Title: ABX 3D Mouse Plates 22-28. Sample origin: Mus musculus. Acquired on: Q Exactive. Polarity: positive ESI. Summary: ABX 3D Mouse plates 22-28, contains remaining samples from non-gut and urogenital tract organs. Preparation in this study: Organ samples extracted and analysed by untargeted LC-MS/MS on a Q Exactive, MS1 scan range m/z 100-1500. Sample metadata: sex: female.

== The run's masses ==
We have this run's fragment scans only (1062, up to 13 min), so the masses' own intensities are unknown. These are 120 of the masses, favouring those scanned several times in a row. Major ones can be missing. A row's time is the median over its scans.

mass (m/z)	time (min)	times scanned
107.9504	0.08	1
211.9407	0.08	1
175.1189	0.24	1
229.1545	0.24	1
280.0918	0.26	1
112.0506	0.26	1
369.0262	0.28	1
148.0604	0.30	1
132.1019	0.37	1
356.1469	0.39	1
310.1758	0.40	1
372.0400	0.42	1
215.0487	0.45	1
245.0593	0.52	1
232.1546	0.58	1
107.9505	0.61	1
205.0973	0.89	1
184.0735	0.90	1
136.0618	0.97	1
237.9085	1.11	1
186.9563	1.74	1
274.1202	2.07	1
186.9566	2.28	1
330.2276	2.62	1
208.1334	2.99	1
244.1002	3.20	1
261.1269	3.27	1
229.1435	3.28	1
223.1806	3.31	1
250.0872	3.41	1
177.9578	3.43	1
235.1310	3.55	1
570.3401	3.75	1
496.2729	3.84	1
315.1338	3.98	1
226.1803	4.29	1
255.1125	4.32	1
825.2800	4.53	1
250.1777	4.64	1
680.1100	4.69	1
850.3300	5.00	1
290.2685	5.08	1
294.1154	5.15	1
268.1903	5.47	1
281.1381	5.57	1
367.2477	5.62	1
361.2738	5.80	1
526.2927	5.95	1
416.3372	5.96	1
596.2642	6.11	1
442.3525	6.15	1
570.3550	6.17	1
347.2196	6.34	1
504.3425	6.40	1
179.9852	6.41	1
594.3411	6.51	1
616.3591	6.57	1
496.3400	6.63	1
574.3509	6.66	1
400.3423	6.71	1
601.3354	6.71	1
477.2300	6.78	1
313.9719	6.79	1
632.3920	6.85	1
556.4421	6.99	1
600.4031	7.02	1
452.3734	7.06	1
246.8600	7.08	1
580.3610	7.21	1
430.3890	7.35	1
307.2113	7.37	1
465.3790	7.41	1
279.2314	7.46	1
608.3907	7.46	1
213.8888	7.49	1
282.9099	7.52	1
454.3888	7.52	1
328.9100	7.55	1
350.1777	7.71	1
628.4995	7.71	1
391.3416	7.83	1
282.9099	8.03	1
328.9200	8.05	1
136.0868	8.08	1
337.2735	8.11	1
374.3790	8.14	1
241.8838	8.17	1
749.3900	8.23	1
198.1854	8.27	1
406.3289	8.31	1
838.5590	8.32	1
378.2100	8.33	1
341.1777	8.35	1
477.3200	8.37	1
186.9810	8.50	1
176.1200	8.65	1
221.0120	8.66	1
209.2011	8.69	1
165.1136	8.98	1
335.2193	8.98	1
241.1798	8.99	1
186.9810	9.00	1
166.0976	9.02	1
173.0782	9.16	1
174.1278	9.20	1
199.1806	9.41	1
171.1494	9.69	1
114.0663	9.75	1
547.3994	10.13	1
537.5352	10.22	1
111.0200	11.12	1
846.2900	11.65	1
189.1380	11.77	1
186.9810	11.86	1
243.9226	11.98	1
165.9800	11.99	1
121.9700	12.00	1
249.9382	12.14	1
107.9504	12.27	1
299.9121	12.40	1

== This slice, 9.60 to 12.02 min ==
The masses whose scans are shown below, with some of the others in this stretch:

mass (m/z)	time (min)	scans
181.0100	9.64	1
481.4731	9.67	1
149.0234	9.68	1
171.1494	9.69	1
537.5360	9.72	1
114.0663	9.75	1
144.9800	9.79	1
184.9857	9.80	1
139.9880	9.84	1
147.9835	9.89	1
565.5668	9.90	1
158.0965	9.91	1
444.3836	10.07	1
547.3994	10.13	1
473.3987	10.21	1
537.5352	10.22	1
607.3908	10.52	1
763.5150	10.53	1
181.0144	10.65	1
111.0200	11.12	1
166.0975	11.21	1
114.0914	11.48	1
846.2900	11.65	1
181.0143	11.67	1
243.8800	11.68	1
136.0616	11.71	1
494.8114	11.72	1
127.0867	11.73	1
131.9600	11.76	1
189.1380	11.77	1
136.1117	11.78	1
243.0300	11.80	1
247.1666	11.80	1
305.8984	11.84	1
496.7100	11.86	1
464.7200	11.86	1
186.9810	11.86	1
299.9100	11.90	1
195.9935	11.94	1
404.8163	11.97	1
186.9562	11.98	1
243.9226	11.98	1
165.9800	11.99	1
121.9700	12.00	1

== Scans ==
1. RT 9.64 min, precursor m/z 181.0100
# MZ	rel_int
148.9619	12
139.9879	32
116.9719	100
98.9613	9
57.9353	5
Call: Likely inorganic or metal-containing ion.

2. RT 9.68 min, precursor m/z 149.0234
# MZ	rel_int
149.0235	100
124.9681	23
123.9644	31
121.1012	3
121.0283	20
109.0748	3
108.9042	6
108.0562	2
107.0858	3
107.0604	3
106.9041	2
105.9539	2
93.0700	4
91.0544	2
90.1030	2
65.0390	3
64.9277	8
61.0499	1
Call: The ion is C8H5O3+.

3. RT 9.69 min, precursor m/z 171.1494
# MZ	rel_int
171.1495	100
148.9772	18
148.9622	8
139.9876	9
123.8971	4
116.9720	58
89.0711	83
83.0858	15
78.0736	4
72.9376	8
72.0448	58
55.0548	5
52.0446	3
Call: Tentatively 3-Cyclohexyl-1,1-dimethylurea, CN(C)C(=O)NC1CCCCC1 (C9H18N2O, [M+H]+).
Possible structures for C9H18N2O [M+H]+ (probability): 3-Cyclohexyl-1,1-dimethylurea, CN(C)C(=O)NC1CCCCC1 (0.57) | not listed (0.43)
Peaks: 55.0548 C4H7+ | 72.0448 C3H6NO+ | 83.0858 C6H11+ | 89.0711 C3H9N2O+ | 171.1495 C9H19N2O+ (precursor)

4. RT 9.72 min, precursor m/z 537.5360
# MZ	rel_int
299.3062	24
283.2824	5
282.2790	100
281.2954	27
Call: [M+H]+ of C34H68N2O2; a weak lead is N-[2-(hexadecanoylamino)ethyl]hexadecanamide, CCCCCCCCCCCCCCCC(=O)NCCNC(=O)CCCCCCCCCCCCCCC or something close to it.
Peaks: 281.2954 C18H37N2+ | 282.2790 C18H36NO+ | 299.3062 C18H39N2O+

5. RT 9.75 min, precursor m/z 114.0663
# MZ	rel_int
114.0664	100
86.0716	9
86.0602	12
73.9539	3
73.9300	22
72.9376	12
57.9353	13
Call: Ion formula probably C4H8N3O+.

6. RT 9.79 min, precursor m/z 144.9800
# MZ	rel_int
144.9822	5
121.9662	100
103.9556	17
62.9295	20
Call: Likely inorganic or metal-containing ion. A better scan would help confirm this.

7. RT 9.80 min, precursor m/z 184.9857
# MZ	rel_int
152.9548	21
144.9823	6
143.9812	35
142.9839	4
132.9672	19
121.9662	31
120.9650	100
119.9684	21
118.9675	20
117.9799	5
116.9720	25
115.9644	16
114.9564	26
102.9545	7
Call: Likely inorganic or metal-containing ion.

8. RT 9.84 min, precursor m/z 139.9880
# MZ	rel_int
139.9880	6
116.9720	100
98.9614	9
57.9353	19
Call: Likely inorganic or metal-containing ion.

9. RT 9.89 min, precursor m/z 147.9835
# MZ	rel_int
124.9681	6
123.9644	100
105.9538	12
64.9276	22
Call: Likely inorganic or metal-containing ion.

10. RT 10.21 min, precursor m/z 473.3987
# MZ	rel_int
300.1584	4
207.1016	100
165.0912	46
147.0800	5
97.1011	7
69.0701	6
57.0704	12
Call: [M+H]+ of C31H52O3; a weak lead is alpha-TOCHOPHERYL ACETATE, CC(=O)Oc1c(C)c(C)c2c(c1C)CCC(C)(CCCC(C)CCCC(C)CCCC(C)C)O2 or something close to it. Class: Prenol lipids.
Peaks: 57.0704 C4H9+ | 69.0701 C5H9+ | 97.1011 C7H13+ | 147.0800 C10H11O+ | 165.0912 C10H13O2+ | 207.1016 C12H15O3+

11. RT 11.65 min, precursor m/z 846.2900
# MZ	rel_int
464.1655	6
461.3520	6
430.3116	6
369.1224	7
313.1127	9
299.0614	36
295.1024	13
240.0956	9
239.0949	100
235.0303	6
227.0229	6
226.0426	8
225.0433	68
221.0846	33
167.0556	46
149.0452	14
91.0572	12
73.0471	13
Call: Likely siloxane background ion.

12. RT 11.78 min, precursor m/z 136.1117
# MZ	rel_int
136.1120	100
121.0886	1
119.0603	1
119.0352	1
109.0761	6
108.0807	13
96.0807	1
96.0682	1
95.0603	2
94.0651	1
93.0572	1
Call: The ion is C9H14N+.
Peaks: 94.0651 C6H8N+ | 96.0807 C6H10N+ | 108.0807 C7H10N+ | 136.1120 C9H14N+ (precursor)

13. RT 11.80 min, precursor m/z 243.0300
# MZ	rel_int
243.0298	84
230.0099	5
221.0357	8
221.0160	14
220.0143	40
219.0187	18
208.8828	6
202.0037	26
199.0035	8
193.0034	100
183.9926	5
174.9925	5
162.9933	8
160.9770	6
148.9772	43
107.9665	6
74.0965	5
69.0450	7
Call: Probably not a sample metabolite as such: iron adduct ion, FeC7H13N3O3+.

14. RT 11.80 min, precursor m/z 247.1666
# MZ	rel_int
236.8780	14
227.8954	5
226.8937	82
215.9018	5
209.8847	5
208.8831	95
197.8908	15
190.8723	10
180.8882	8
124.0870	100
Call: The ion is C12H19N6+. Another ion of the same compound would help confirm this. Much of the strong signal is not assigned to this ion.

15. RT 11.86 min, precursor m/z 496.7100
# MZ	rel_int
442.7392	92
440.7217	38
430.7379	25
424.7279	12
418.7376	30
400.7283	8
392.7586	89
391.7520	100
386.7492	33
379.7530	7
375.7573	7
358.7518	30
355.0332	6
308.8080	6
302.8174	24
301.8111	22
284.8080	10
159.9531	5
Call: Likely inorganic or metal-containing ion.

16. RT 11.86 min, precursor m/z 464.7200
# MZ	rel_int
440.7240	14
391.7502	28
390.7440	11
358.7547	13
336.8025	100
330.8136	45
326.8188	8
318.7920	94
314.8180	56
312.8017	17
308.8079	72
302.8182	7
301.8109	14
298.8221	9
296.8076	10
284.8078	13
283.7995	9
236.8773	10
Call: Likely inorganic or metal-containing ion.

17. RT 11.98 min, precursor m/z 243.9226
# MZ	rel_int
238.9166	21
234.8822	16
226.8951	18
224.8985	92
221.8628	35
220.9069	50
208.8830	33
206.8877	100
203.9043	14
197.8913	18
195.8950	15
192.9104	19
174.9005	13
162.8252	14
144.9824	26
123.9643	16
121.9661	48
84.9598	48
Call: Likely inorganic or metal-containing ion.

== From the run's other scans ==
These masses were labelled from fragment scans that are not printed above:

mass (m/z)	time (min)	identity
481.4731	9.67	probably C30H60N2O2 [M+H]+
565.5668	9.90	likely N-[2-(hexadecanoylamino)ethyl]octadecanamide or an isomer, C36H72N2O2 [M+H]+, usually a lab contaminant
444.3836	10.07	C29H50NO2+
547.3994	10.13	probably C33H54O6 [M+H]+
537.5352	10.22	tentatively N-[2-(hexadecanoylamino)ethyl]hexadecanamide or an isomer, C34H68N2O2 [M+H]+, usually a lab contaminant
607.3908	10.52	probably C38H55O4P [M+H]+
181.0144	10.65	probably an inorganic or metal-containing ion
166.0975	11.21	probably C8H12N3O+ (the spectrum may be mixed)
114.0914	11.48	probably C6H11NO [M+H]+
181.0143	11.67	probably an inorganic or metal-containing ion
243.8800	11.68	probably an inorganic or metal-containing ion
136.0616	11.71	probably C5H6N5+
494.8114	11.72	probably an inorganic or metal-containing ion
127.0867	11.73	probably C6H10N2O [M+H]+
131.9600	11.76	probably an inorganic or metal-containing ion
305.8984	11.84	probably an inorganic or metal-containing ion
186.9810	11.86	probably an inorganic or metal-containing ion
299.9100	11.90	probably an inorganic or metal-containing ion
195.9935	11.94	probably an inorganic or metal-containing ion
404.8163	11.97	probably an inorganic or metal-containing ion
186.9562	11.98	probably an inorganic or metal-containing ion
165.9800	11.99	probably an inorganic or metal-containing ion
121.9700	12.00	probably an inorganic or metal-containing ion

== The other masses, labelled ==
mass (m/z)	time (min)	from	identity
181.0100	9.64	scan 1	probably an inorganic or metal-containing ion
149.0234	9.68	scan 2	probably C8H5O3+
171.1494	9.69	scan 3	tentatively 3-Cyclohexyl-1,1-dimethylurea, C9H18N2O [M+H]+
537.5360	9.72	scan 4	tentatively N-[2-(hexadecanoylamino)ethyl]hexadecanamide or an isomer, C34H68N2O2 [M+H]+, usually a lab contaminant
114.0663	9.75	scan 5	tentatively C4H8N3O+
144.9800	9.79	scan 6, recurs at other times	probably an inorganic or metal-containing ion (perhaps background, or a peak's tail)
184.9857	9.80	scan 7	probably an inorganic or metal-containing ion
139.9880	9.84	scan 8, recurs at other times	probably an inorganic or metal-containing ion (perhaps background, or a peak's tail)
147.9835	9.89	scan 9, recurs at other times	probably an inorganic or metal-containing ion (perhaps background, or a peak's tail)
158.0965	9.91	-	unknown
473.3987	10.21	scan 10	tentatively alpha-TOCHOPHERYL ACETATE or an isomer, C31H52O3 [M+H]+
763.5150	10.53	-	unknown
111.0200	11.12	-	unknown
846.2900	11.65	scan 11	probably a siloxane background ion
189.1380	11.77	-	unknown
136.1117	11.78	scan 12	C9H14N+
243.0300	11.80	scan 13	probably an iron adduct ion
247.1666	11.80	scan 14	probably C12H19N6+ (the spectrum may be mixed)
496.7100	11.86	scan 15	probably an inorganic or metal-containing ion
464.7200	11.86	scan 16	probably an inorganic or metal-containing ion
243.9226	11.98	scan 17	probably an inorganic or metal-containing ion